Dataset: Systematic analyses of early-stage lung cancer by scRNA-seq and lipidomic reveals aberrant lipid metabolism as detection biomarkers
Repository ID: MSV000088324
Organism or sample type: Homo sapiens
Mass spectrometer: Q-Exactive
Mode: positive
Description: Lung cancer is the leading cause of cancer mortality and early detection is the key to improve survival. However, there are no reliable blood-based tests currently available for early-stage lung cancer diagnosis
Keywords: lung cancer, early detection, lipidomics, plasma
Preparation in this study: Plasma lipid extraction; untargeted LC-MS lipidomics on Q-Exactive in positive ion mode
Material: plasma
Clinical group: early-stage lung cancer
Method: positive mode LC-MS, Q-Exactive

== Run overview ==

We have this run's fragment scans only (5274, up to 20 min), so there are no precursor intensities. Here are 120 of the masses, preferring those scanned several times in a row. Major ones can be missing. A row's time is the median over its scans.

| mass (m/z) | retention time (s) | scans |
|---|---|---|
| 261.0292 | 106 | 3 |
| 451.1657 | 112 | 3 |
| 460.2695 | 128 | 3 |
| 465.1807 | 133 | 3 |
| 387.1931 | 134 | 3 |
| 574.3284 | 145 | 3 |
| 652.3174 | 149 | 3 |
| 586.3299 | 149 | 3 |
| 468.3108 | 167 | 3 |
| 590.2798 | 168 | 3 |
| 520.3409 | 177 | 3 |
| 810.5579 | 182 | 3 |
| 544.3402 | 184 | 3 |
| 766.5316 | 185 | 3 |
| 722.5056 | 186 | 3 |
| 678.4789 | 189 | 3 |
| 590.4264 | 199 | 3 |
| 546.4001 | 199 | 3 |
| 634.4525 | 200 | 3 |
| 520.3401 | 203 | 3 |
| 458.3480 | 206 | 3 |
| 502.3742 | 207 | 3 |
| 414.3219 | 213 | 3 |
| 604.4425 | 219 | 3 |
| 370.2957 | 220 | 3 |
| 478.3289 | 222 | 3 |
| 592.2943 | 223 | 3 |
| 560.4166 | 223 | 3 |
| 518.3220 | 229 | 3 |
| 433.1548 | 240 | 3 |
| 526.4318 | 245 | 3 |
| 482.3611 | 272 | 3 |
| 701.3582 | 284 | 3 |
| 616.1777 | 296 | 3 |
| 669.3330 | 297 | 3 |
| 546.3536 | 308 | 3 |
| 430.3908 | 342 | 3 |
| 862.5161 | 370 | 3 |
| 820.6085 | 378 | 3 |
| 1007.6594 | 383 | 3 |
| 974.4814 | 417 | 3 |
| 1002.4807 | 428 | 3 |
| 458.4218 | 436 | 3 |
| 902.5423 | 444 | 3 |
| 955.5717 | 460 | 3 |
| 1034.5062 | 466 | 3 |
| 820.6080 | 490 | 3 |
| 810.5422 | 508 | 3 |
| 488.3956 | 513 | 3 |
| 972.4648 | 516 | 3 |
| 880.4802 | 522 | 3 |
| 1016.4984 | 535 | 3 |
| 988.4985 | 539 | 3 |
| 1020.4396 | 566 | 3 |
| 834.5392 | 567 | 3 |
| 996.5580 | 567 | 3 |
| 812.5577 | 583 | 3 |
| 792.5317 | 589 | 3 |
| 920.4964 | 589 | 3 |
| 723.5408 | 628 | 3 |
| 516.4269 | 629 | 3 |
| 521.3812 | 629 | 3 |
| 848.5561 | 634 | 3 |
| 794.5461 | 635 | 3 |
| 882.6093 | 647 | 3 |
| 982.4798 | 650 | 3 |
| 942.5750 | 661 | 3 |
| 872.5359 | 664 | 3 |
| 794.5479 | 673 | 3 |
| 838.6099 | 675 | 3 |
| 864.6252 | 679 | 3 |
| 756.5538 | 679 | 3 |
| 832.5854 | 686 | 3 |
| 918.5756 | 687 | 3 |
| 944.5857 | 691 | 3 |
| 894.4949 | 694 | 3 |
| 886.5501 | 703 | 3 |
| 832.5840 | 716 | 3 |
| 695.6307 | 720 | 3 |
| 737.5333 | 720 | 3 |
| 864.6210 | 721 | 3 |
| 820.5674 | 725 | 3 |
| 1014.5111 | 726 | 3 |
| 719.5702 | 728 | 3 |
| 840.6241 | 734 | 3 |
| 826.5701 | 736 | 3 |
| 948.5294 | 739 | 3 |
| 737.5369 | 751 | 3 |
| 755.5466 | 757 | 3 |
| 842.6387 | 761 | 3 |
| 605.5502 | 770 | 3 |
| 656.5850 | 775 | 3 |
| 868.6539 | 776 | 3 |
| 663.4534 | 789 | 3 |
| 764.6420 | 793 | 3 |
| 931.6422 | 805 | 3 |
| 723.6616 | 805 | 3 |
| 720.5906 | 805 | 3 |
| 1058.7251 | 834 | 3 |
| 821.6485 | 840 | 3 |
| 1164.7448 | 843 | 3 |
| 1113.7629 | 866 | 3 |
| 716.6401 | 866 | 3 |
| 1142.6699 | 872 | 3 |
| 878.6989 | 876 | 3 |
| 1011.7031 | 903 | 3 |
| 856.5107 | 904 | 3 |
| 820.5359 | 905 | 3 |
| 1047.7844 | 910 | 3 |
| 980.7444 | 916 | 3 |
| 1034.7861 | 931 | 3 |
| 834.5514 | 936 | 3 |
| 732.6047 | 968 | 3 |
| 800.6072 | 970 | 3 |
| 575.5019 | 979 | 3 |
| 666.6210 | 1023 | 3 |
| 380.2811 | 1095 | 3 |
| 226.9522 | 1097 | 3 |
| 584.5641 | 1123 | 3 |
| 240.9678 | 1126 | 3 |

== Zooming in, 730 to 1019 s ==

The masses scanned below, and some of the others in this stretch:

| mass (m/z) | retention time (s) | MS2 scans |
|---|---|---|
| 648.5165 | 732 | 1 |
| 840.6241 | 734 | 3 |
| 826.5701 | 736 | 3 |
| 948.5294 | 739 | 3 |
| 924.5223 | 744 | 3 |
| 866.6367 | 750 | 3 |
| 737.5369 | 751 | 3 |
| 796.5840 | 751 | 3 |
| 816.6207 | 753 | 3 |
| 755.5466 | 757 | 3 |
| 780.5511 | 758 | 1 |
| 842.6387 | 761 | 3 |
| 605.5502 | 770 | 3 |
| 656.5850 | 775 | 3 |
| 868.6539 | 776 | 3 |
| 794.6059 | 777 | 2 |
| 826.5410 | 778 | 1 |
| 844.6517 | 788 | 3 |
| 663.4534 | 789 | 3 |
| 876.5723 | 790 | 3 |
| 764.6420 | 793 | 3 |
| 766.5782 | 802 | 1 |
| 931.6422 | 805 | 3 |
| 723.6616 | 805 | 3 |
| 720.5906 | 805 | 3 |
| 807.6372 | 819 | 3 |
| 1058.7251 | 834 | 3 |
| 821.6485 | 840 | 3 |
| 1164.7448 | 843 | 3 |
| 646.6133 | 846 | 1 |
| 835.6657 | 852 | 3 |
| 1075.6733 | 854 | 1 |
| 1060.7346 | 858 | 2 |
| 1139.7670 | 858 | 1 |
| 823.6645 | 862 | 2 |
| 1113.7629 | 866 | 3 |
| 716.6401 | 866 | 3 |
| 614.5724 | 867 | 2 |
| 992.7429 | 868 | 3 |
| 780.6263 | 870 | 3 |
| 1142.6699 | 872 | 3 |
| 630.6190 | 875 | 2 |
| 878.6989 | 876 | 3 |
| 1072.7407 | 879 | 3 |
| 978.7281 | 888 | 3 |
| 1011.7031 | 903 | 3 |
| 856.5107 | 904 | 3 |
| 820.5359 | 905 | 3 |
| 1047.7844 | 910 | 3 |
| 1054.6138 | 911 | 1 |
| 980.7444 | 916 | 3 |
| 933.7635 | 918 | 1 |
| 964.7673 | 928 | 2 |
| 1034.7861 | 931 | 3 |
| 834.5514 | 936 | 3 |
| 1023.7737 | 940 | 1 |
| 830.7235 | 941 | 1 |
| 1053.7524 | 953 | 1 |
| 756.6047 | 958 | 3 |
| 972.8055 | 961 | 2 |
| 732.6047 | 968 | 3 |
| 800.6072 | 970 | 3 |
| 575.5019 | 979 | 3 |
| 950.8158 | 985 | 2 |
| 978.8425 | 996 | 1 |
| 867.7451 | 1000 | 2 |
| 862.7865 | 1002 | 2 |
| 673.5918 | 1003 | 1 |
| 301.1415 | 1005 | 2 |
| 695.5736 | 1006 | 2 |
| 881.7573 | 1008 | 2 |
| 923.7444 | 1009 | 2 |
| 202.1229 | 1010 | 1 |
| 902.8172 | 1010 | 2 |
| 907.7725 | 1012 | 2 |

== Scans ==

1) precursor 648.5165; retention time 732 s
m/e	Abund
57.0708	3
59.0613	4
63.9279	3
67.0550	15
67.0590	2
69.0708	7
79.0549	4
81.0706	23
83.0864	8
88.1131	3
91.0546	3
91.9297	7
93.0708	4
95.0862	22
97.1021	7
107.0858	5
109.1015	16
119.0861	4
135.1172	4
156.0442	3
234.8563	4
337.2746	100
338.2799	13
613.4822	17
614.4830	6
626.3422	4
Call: Neutral losses: H2O + NH3 to 613.4822. Low-mass fragments fit 109.1015 C8H13+, 97.1021 C7H13+, 95.0862 C7H11+, 83.0864 C6H11+, 81.0706 C6H9+, 69.0708 C5H9+, 67.0550 C5H7+. Formula: undetermined. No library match.

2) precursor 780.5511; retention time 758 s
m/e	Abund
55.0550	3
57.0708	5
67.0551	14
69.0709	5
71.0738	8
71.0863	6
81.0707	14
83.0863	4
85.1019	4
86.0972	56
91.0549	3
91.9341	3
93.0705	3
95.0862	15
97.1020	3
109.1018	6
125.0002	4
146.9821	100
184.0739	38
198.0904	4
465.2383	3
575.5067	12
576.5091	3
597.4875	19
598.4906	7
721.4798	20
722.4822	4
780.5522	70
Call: Composition C42H80NNaO8P+; not identified further. Estimated probability 0.96. Likely class: Glycerophospholipids.
Fragment ions: 780.5522 precursor; 721.4798 C39H71NaO8P+ (C3H9N lost); 146.9821 C2H5NaO4P+; 109.1018 C8H13+; 95.0862 C7H11+; 86.0972 C5H12N+; 85.1019 C6H13+; 83.0863 C6H11+; 81.0707 C6H9+; 71.0863 C5H11+; 69.0709 C5H9+; 67.0551 C5H7+; 57.0708 C4H9+

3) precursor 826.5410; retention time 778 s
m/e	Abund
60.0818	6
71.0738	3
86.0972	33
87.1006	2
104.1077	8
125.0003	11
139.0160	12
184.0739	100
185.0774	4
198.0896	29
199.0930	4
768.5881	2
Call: Level 3: PC 40:10 | C48H76NO8P | [M+H]+. Only the total of carbons and double bonds is known.
Fragment ions: 198.0896 C6H17NO4P+; 184.0739 C5H15NO4P+; 139.0160 C3H8O4P+; 125.0003 C2H6O4P+; 104.1077 C5H14NO+; 86.0972 C5H12N+; 60.0818 C3H10N+

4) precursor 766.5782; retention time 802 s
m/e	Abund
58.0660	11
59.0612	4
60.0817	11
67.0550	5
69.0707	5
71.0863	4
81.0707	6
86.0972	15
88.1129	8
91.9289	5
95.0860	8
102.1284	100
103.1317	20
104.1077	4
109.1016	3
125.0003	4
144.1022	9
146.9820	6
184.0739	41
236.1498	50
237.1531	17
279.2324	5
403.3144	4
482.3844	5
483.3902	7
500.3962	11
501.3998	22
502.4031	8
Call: Ion formula probably C44H81NO7P+. Estimated probability 0.58. Likely class: Glycerophospholipids.
Fragment ions: 501.3998 C32H53O4+; 279.2324 C18H31O2+; 184.0739 C5H15NO4P+; 144.1022 C7H14NO2+; 125.0003 C2H6O4P+; 102.1284 C6H16N+; 95.0860 C7H11+; 88.1129 C5H14N+; 86.0972 C5H12N+; 81.0707 C6H9+; 69.0707 C5H9+; 67.0550 C5H7+; 60.0817 C3H10N+; 58.0660 C3H8N+

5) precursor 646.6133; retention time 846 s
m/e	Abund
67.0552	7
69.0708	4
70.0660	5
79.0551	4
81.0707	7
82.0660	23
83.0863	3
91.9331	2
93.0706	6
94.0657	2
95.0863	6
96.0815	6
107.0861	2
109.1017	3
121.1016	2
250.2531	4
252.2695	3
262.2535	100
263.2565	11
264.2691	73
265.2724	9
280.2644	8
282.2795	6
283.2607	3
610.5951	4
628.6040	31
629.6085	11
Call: Lipid: Cer 42:3;O2 (C42H79NO3, [M+H]+).
Fragment ions: 628.6040 C42H78NO2+ (H2O lost); 282.2795 C18H36NO+; 280.2644 C18H34NO+; 264.2691 C18H34N+; 262.2535 C18H32N+; 250.2531 C17H32N+; 96.0815 C6H10N+; 95.0863 C7H11+; 93.0706 C7H9+; 82.0660 C5H8N+; 81.0707 C6H9+; 79.0551 C6H7+; 70.0660 C4H8N+; 69.0708 C5H9+; 67.0552 C5H7+

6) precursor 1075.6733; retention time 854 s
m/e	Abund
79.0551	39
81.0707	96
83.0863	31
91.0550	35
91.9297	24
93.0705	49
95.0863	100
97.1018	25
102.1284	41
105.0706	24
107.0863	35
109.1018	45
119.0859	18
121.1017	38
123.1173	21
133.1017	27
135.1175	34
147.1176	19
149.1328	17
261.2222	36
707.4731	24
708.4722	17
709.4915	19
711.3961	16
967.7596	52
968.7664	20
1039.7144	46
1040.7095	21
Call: Low-mass fragments fit 149.1328 C11H17+, 147.1176 C11H15+, 135.1175 C10H15+, 133.1017 C10H13+, 123.1173 C9H15+, 121.1017 C9H13+, 119.0859 C9H11+, 109.1018 C8H13+, 107.0863 C8H11+, 105.0706 C8H9+, 102.1284 C6H16N+, 97.1018 C7H13+, 95.0863 C7H11+, 93.0705 C7H9+, 91.0550 C7H7+, 83.0863 C6H11+, 81.0707 C6H9+, 79.0551 C6H7+. Formula: undetermined. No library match.

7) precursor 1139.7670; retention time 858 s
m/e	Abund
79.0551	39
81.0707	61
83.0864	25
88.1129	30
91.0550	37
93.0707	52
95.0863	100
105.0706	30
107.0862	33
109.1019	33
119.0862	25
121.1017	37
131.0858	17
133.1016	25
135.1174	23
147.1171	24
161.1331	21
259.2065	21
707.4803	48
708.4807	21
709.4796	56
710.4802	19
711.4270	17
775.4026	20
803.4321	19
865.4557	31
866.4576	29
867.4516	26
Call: Low-mass fragments fit 161.1331 C12H17+, 147.1171 C11H15+, 135.1174 C10H15+, 133.1016 C10H13+, 131.0858 C10H11+, 121.1017 C9H13+, 119.0862 C9H11+, 109.1019 C8H13+, 107.0862 C8H11+, 105.0706 C8H9+, 95.0863 C7H11+, 93.0707 C7H9+, 91.0550 C7H7+, 88.1129 C5H14N+, 83.0864 C6H11+, 81.0707 C6H9+, 79.0551 C6H7+. Formula: undetermined. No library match.

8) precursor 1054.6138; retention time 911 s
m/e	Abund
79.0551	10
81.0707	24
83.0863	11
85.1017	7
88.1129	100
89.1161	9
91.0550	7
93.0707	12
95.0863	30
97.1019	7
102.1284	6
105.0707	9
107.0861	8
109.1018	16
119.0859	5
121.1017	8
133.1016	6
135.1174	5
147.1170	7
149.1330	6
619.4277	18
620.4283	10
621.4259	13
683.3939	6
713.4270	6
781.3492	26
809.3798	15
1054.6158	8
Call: Low-mass fragments fit 149.1330 C11H17+, 147.1170 C11H15+, 135.1174 C10H15+, 133.1016 C10H13+, 121.1017 C9H13+, 119.0859 C9H11+, 109.1018 C8H13+, 107.0861 C8H11+, 105.0707 C8H9+, 102.1284 C6H16N+, 97.1019 C7H13+, 95.0863 C7H11+, 93.0707 C7H9+, 91.0550 C7H7+, 88.1129 C5H14N+, 85.1017 C6H13+, 83.0863 C6H11+, 81.0707 C6H9+, 79.0551 C6H7+. Formula: undetermined. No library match.

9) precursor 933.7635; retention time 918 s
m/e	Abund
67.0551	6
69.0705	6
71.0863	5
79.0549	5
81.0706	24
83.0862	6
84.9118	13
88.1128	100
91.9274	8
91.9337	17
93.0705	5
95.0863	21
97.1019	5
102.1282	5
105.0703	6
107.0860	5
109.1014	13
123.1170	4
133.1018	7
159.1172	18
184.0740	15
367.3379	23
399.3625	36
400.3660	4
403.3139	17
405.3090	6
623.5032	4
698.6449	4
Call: Composition C59H101N2O6+; not identified further. Another ion of the same compound would help confirm this. Estimated probability 0.92.
Fragment ions: 403.3139 C28H39N2+; 367.3379 C27H43+; 159.1172 C12H15+; 133.1018 C10H13+; 123.1170 C9H15+; 109.1014 C8H13+; 107.0860 C8H11+; 105.0703 C8H9+; 102.1282 C6H16N+; 97.1019 C7H13+; 95.0863 C7H11+; 93.0705 C7H9+; 88.1128 C5H14N+; 83.0862 C6H11+; 81.0706 C6H9+; 79.0549 C6H7+; 71.0863 C5H11+; 69.0705 C5H9+; 67.0551 C5H7+

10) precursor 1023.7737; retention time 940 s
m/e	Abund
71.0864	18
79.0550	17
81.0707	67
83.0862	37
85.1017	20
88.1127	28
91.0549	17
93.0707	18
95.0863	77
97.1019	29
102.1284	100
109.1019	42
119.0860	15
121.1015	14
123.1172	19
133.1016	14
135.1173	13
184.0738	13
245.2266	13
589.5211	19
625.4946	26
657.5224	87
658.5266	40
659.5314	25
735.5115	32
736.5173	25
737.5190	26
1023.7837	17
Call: Low-mass fragments fit 135.1173 C10H15+, 133.1016 C10H13+, 123.1172 C9H15+, 121.1015 C9H13+, 119.0860 C9H11+, 109.1019 C8H13+, 102.1284 C6H16N+, 97.1019 C7H13+, 95.0863 C7H11+, 93.0707 C7H9+, 91.0549 C7H7+, 88.1127 C5H14N+, 85.1017 C6H13+, 83.0862 C6H11+, 81.0707 C6H9+, 79.0550 C6H7+, 71.0864 C5H11+. Formula: undetermined. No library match.

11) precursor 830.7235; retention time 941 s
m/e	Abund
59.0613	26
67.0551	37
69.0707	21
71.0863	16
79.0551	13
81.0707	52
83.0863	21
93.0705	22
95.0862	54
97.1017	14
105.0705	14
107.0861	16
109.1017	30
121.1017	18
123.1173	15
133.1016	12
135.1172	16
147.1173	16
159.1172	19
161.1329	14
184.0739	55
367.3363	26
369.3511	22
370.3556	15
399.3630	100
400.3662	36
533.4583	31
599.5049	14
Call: [M+NH4]+ of TG 49:4, C52H92O6 (rule-based lipid annotation).
Fragment ions: 599.5049 C39H67O4+; 533.4583 C34H61O4+; 399.3630 C28H47O+; 369.3511 C27H45+; 367.3363 C27H43+; 161.1329 C12H17+; 159.1172 C12H15+; 147.1173 C11H15+; 135.1172 C10H15+; 133.1016 C10H13+; 123.1173 C9H15+; 121.1017 C9H13+; 109.1017 C8H13+; 107.0861 C8H11+; 105.0705 C8H9+; 97.1017 C7H13+; 95.0862 C7H11+; 93.0705 C7H9+; 83.0863 C6H11+; 81.0707 C6H9+; 79.0551 C6H7+; 71.0863 C5H11+; 69.0707 C5H9+; 67.0551 C5H7+

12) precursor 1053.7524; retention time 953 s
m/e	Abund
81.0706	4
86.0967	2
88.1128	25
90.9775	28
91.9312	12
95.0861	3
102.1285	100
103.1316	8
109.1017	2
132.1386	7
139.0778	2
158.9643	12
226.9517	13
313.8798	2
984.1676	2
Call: Low-mass fragments fit 132.1386 C7H18NO+, 102.1285 C6H16N+, 88.1128 C5H14N+. Formula: undetermined. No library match.

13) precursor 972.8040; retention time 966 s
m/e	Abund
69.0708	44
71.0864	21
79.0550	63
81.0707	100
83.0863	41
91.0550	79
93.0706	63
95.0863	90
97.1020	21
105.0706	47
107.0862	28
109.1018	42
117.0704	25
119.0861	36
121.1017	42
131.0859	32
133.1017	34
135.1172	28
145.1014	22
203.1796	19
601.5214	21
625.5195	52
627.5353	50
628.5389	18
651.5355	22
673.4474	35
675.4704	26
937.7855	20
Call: Lipid: TG 60:10 (C63H102O6, [M+NH4]+).
Fragment ions: 675.4704 C43H63O6+; 651.5355 C43H71O4+; 627.5353 C41H71O4+; 625.5195 C41H69O4+; 601.5214 C39H69O4+; 203.1796 C15H23+; 145.1014 C11H13+; 135.1172 C10H15+; 133.1017 C10H13+; 131.0859 C10H11+; 121.1017 C9H13+; 119.0861 C9H11+; 117.0704 C9H9+; 109.1018 C8H13+; 107.0862 C8H11+; 105.0706 C8H9+; 97.1020 C7H13+; 95.0863 C7H11+; 93.0706 C7H9+; 91.0550 C7H7+; 83.0863 C6H11+; 81.0707 C6H9+; 79.0550 C6H7+; 71.0864 C5H11+; 69.0708 C5H9+

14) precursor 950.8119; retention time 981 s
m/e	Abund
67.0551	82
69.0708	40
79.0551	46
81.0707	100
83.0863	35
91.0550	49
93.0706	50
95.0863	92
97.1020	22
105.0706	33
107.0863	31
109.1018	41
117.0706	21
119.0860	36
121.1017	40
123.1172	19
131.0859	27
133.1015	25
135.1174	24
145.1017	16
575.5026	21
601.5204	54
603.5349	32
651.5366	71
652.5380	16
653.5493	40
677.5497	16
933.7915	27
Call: Ion formula probably C61H108NO6+.
Fragment ions: 933.7915 C61H105O6+ (NH3 lost); 677.5497 C45H73O4+; 653.5493 C43H73O4+; 651.5366 C43H71O4+; 603.5349 C39H71O4+; 601.5204 C39H69O4+; 575.5026 C37H67O4+; 145.1017 C11H13+; 135.1174 C10H15+; 133.1015 C10H13+; 131.0859 C10H11+; 123.1172 C9H15+; 121.1017 C9H13+; 119.0860 C9H11+; 117.0706 C9H9+; 109.1018 C8H13+; 107.0863 C8H11+; 105.0706 C8H9+; 97.1020 C7H13+; 95.0863 C7H11+; 93.0706 C7H9+; 91.0550 C7H7+; 83.0863 C6H11+; 81.0707 C6H9+; 79.0551 C6H7+; 69.0708 C5H9+; 67.0551 C5H7+

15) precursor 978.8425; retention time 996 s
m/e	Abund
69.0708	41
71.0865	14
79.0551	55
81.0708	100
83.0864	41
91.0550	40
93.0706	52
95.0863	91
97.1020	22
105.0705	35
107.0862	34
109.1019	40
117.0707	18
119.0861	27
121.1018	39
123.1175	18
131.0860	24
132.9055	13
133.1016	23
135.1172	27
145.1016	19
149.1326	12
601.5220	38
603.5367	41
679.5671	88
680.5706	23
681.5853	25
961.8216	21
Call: Ion C63H112NO6+, likely [M+NH4]+ of C63H108O6; structure open. Estimated probability 0.99. Likely class: Glycerolipids.
Fragment ions: 961.8216 C63H109O6+ (NH3 lost); 681.5853 C45H77O4+; 679.5671 C45H75O4+; 603.5367 C39H71O4+; 601.5220 C39H69O4+; 149.1326 C11H17+; 145.1016 C11H13+; 135.1172 C10H15+; 133.1016 C10H13+; 131.0860 C10H11+; 123.1175 C9H15+; 121.1018 C9H13+; 119.0861 C9H11+; 117.0707 C9H9+; 109.1019 C8H13+; 107.0862 C8H11+; 105.0705 C8H9+; 97.1020 C7H13+; 95.0863 C7H11+; 93.0706 C7H9+; 91.0550 C7H7+; 83.0864 C6H11+; 81.0708 C6H9+; 79.0551 C6H7+; 71.0865 C5H11+; 69.0708 C5H9+

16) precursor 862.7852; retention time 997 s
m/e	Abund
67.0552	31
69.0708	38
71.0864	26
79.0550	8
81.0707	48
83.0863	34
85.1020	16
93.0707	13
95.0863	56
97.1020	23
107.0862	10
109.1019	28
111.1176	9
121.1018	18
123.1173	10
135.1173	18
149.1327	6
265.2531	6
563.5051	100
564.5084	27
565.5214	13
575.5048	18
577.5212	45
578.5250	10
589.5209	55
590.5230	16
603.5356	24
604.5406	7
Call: Level 3: TG 51:2 | C54H100O6 | [M+NH4]+.
Fragment ions: 603.5356 C39H71O4+; 589.5209 C38H69O4+; 577.5212 C37H69O4+; 575.5048 C37H67O4+; 565.5214 C36H69O4+; 563.5051 C36H67O4+; 265.2531 C18H33O+; 149.1327 C11H17+; 135.1173 C10H15+; 123.1173 C9H15+; 121.1018 C9H13+; 111.1176 C8H15+; 109.1019 C8H13+; 107.0862 C8H11+; 97.1020 C7H13+; 95.0863 C7H11+; 93.0707 C7H9+; 85.1020 C6H13+; 83.0863 C6H11+; 81.0707 C6H9+; 79.0550 C6H7+; 71.0864 C5H11+; 69.0708 C5H9+; 67.0552 C5H7+

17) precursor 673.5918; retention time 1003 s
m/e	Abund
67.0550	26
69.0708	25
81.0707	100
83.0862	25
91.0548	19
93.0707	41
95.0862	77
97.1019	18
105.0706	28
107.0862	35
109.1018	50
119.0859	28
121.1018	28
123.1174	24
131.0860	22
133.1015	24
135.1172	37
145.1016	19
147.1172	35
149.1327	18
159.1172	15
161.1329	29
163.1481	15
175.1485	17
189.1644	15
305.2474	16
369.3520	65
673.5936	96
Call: Probably CE 20:4, C47H76O2, as [M+H]+. Estimated probability 0.84.
Fragment ions: 673.5936 precursor; 369.3520 C27H45+; 305.2474 C20H33O2+; 189.1644 C14H21+; 175.1485 C13H19+; 163.1481 C12H19+; 161.1329 C12H17+; 159.1172 C12H15+; 149.1327 C11H17+; 147.1172 C11H15+; 145.1016 C11H13+; 135.1172 C10H15+; 133.1015 C10H13+; 131.0860 C10H11+; 123.1174 C9H15+; 121.1018 C9H13+; 119.0859 C9H11+; 109.1018 C8H13+; 107.0862 C8H11+; 105.0706 C8H9+; 97.1019 C7H13+; 95.0862 C7H11+; 93.0707 C7H9+; 91.0548 C7H7+; 83.0862 C6H11+; 81.0707 C6H9+; 69.0708 C5H9+; 67.0550 C5H7+

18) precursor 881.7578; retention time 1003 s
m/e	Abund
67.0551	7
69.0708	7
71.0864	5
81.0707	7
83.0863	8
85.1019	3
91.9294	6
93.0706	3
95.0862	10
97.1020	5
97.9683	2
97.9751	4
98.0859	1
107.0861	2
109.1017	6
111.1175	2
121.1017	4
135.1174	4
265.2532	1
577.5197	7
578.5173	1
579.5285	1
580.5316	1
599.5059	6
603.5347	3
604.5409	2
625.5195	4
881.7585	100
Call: Ion C55H102NaO6+, likely [M+Na]+ of C55H102O6; structure open. Estimated probability 0.88. Likely class: Glycerolipids.
Fragment ions: 881.7585 precursor; 625.5195 C39H70NaO4+; 135.1174 C10H15+; 121.1017 C9H13+; 111.1175 C8H15+; 109.1017 C8H13+; 107.0861 C8H11+; 97.1020 C7H13+; 95.0862 C7H11+; 93.0706 C7H9+; 85.1019 C6H13+; 83.0863 C6H11+; 81.0707 C6H9+; 71.0864 C5H11+; 69.0708 C5H9+; 67.0551 C5H7+

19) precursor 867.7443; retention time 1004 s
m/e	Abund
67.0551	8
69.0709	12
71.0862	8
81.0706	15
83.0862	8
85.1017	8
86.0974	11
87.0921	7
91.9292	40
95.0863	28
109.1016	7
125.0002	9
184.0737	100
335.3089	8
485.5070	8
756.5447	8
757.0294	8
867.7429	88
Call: Elutes with scan 16, and the two masses fit one molecule, C54H100O6, as [M+NH4]+ there and [M+Na]+ here. Without that clue: Low-mass fragments fit 109.1016 C8H13+, 95.0863 C7H11+, 87.0921 C4H11N2+, 86.0974 C5H12N+, 85.1017 C6H13+, 83.0862 C6H11+, 81.0706 C6H9+, 71.0862 C5H11+, 69.0709 C5H9+, 67.0551 C5H7+. Formula: undetermined. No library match.

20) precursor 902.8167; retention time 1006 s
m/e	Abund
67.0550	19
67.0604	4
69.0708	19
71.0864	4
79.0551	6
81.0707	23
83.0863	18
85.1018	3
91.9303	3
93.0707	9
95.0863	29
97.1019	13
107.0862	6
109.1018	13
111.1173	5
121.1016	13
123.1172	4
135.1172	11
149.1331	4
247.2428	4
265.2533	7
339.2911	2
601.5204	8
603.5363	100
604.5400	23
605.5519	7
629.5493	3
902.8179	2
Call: Lipid: TG 54:3 (C57H104O6, [M+NH4]+). Sum composition; the individual chains are not resolved.
Fragment ions: 902.8179 precursor; 605.5519 C39H73O4+; 603.5363 C39H71O4+; 601.5204 C39H69O4+; 265.2533 C18H33O+; 135.1172 C10H15+; 123.1172 C9H15+; 121.1016 C9H13+; 111.1173 C8H15+; 109.1018 C8H13+; 107.0862 C8H11+; 97.1019 C7H13+; 95.0863 C7H11+; 93.0707 C7H9+; 83.0863 C6H11+; 81.0707 C6H9+; 79.0551 C6H7+; 71.0864 C5H11+; 69.0708 C5H9+; 67.0550 C5H7+

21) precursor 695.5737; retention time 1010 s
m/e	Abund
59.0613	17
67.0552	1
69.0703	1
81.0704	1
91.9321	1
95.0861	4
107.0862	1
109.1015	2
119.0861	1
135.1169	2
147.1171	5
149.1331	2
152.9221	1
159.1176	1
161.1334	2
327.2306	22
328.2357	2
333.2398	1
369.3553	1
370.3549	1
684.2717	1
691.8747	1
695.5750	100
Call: Appears at about the same time as scan 17, and the two masses fit one molecule, C47H76O2, as [M+H]+ there and [M+Na]+ here. Tentatively the lipid CE 20:4 (C47H76O2, [M+Na]+). Estimated probability 0.62.
Fragment ions: 695.5750 precursor; 369.3553 C27H45+; 327.2306 C20H32NaO2+; 161.1334 C12H17+; 159.1176 C12H15+; 149.1331 C11H17+; 147.1171 C11H15+; 135.1169 C10H15+; 119.0861 C9H11+; 109.1015 C8H13+; 107.0862 C8H11+; 95.0861 C7H11+; 81.0704 C6H9+; 69.0703 C5H9+; 67.0552 C5H7+

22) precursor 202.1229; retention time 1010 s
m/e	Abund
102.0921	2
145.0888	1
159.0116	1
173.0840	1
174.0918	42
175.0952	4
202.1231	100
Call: [M+H]+ of C13H15NO; best candidate, uncertain: 6-ethoxy-2,4-dimethylquinoline, CCOc1ccc2nc(C)cc(C)c2c1. Estimated probability 0.66.
Fragment ions: 202.1231 precursor; 174.0918 C11H12NO+ (C2H4 lost)
Ranked candidates for C13H15NO [M+H]+: 6-ethoxy-2,4-dimethylquinoline, CCOc1ccc2nc(C)cc(C)c2c1 (0.66); other (0.34)

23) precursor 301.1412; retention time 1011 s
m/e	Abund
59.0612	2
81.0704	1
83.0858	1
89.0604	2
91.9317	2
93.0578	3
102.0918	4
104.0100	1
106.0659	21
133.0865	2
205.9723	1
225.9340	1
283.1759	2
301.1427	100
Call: Ion formula probably C16H22NaO4+. This scan alone may not settle the call.

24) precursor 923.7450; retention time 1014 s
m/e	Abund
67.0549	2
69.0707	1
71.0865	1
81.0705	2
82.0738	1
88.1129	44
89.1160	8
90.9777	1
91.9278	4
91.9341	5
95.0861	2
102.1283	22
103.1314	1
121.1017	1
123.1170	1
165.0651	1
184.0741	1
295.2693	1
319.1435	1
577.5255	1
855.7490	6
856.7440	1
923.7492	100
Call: Appears at about the same time as scan 20, and the two masses fit one molecule, C57H104O6, as [M+NH4]+ there and [M+K]+ here. So this ion is probably C57H104KO6+.

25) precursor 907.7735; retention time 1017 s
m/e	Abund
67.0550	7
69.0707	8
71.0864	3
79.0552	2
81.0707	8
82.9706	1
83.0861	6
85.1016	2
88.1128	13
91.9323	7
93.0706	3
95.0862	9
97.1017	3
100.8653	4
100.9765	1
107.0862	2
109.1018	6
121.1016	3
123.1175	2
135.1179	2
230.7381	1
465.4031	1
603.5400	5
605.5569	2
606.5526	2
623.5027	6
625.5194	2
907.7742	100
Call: Appears at about the same time as scan 20, and the two masses fit one molecule, C57H104O6, as [M+NH4]+ there and [M+Na]+ here. The ion is then C57H104NaO6+.
Fragment ions: 907.7742 precursor; 623.5027 C39H68NaO4+; 605.5569 C39H73O4+; 135.1179 C10H15+; 123.1175 C9H15+; 121.1016 C9H13+; 109.1018 C8H13+; 107.0862 C8H11+; 97.1017 C7H13+; 95.0862 C7H11+; 93.0706 C7H9+; 85.1016 C6H13+; 83.0861 C6H11+; 81.0707 C6H9+; 79.0552 C6H7+; 71.0864 C5H11+; 69.0707 C5H9+; 67.0550 C5H7+

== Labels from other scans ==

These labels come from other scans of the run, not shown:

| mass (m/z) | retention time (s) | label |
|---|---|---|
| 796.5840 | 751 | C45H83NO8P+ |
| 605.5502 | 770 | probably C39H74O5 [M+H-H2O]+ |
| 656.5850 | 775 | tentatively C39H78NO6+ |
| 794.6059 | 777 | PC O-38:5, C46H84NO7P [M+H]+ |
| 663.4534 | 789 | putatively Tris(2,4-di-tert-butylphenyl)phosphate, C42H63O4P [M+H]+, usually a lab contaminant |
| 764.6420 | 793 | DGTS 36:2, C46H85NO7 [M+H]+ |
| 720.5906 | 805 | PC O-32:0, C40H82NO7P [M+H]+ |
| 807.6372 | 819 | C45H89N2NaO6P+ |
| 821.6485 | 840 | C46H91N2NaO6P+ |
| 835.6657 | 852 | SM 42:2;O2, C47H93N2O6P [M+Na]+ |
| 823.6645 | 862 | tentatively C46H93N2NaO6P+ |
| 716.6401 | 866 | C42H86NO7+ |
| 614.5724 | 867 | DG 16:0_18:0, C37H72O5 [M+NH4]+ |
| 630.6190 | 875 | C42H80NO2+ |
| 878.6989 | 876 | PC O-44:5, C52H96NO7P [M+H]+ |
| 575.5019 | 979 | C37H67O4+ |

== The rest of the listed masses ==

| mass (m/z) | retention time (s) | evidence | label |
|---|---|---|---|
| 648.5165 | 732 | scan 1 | unassigned |
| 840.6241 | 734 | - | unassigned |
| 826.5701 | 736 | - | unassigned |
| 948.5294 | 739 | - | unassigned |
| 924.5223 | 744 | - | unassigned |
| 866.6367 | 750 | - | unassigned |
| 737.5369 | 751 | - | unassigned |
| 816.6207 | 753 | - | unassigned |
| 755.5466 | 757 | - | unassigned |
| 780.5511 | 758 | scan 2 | C42H80NNaO8P+ |
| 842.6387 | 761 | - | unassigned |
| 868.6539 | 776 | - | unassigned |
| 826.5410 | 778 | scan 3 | PC 40:10, C48H76NO8P [M+H]+ |
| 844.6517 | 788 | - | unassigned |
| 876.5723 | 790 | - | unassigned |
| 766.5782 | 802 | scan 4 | tentatively C44H81NO7P+ |
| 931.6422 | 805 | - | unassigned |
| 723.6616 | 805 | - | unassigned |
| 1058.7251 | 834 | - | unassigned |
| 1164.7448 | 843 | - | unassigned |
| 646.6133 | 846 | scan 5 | Cer 42:3;O2, C42H79NO3 [M+H]+ |
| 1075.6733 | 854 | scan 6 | unassigned |
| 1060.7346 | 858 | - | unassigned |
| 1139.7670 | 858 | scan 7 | unassigned |
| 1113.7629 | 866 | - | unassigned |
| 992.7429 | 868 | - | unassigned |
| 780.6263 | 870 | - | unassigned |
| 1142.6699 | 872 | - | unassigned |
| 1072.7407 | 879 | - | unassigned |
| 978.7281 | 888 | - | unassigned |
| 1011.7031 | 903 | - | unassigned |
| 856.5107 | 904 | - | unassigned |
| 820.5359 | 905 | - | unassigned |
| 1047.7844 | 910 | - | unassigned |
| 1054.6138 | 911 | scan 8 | unassigned |
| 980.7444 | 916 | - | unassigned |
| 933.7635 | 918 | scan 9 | probably C59H101N2O6+ |
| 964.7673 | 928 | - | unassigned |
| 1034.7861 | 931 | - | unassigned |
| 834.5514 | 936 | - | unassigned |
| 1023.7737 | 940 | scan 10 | unassigned |
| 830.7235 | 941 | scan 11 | TG 49:4, C52H92O6 [M+NH4]+ |
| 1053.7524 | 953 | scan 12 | unassigned |
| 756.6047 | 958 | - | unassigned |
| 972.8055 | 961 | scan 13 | TG 60:10, C63H102O6 [M+NH4]+ |
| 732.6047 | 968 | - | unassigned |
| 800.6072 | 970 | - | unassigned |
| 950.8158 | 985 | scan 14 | tentatively C61H108NO6+ |
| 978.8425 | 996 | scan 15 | probably C63H108O6 [M+NH4]+ |
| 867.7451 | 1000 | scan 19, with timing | probably [M+Na]+ of the molecule that gives 862.7865 (TG 51:2) |
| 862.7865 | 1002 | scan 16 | TG 51:2, C54H100O6 [M+NH4]+ |
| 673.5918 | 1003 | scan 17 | likely CE 20:4, C47H76O2 [M+H]+ |
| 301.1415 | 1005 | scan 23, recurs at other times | tentatively C16H22NaO4+ (perhaps background, or a peak's tail) |
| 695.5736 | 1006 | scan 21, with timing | probably [M+Na]+ of the molecule that gives 673.5918 (likely CE 20:4) |
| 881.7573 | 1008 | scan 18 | probably C55H102O6 [M+Na]+ |
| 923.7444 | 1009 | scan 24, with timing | probably [M+K]+ of the molecule that gives 902.8172 (TG 54:3) |
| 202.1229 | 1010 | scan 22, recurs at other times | tentatively 6-ethoxy-2,4-dimethylquinoline, C13H15NO [M+H]+ (perhaps background, or a peak's tail) |
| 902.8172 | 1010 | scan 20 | TG 54:3, C57H104O6 [M+NH4]+ |
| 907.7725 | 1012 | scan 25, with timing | probably [M+Na]+ of the molecule that gives 902.8172 (TG 54:3) |

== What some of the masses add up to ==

- At 1002 s, 2 masses probably come from one molecule, TG 51:2 (C54H100O6): 862.7865 [M+NH4]+ and 867.7451 [M+Na]+.
- At 1003 s, 2 masses probably come from one molecule, likely CE 20:4 (C47H76O2): 673.5918 [M+H]+ and 695.5736 [M+Na]+.
- At 1010 s, 3 masses probably come from one molecule, TG 54:3 (C57H104O6): 902.8172 [M+NH4]+, 907.7725 [M+Na]+ and 923.7444 [M+K]+.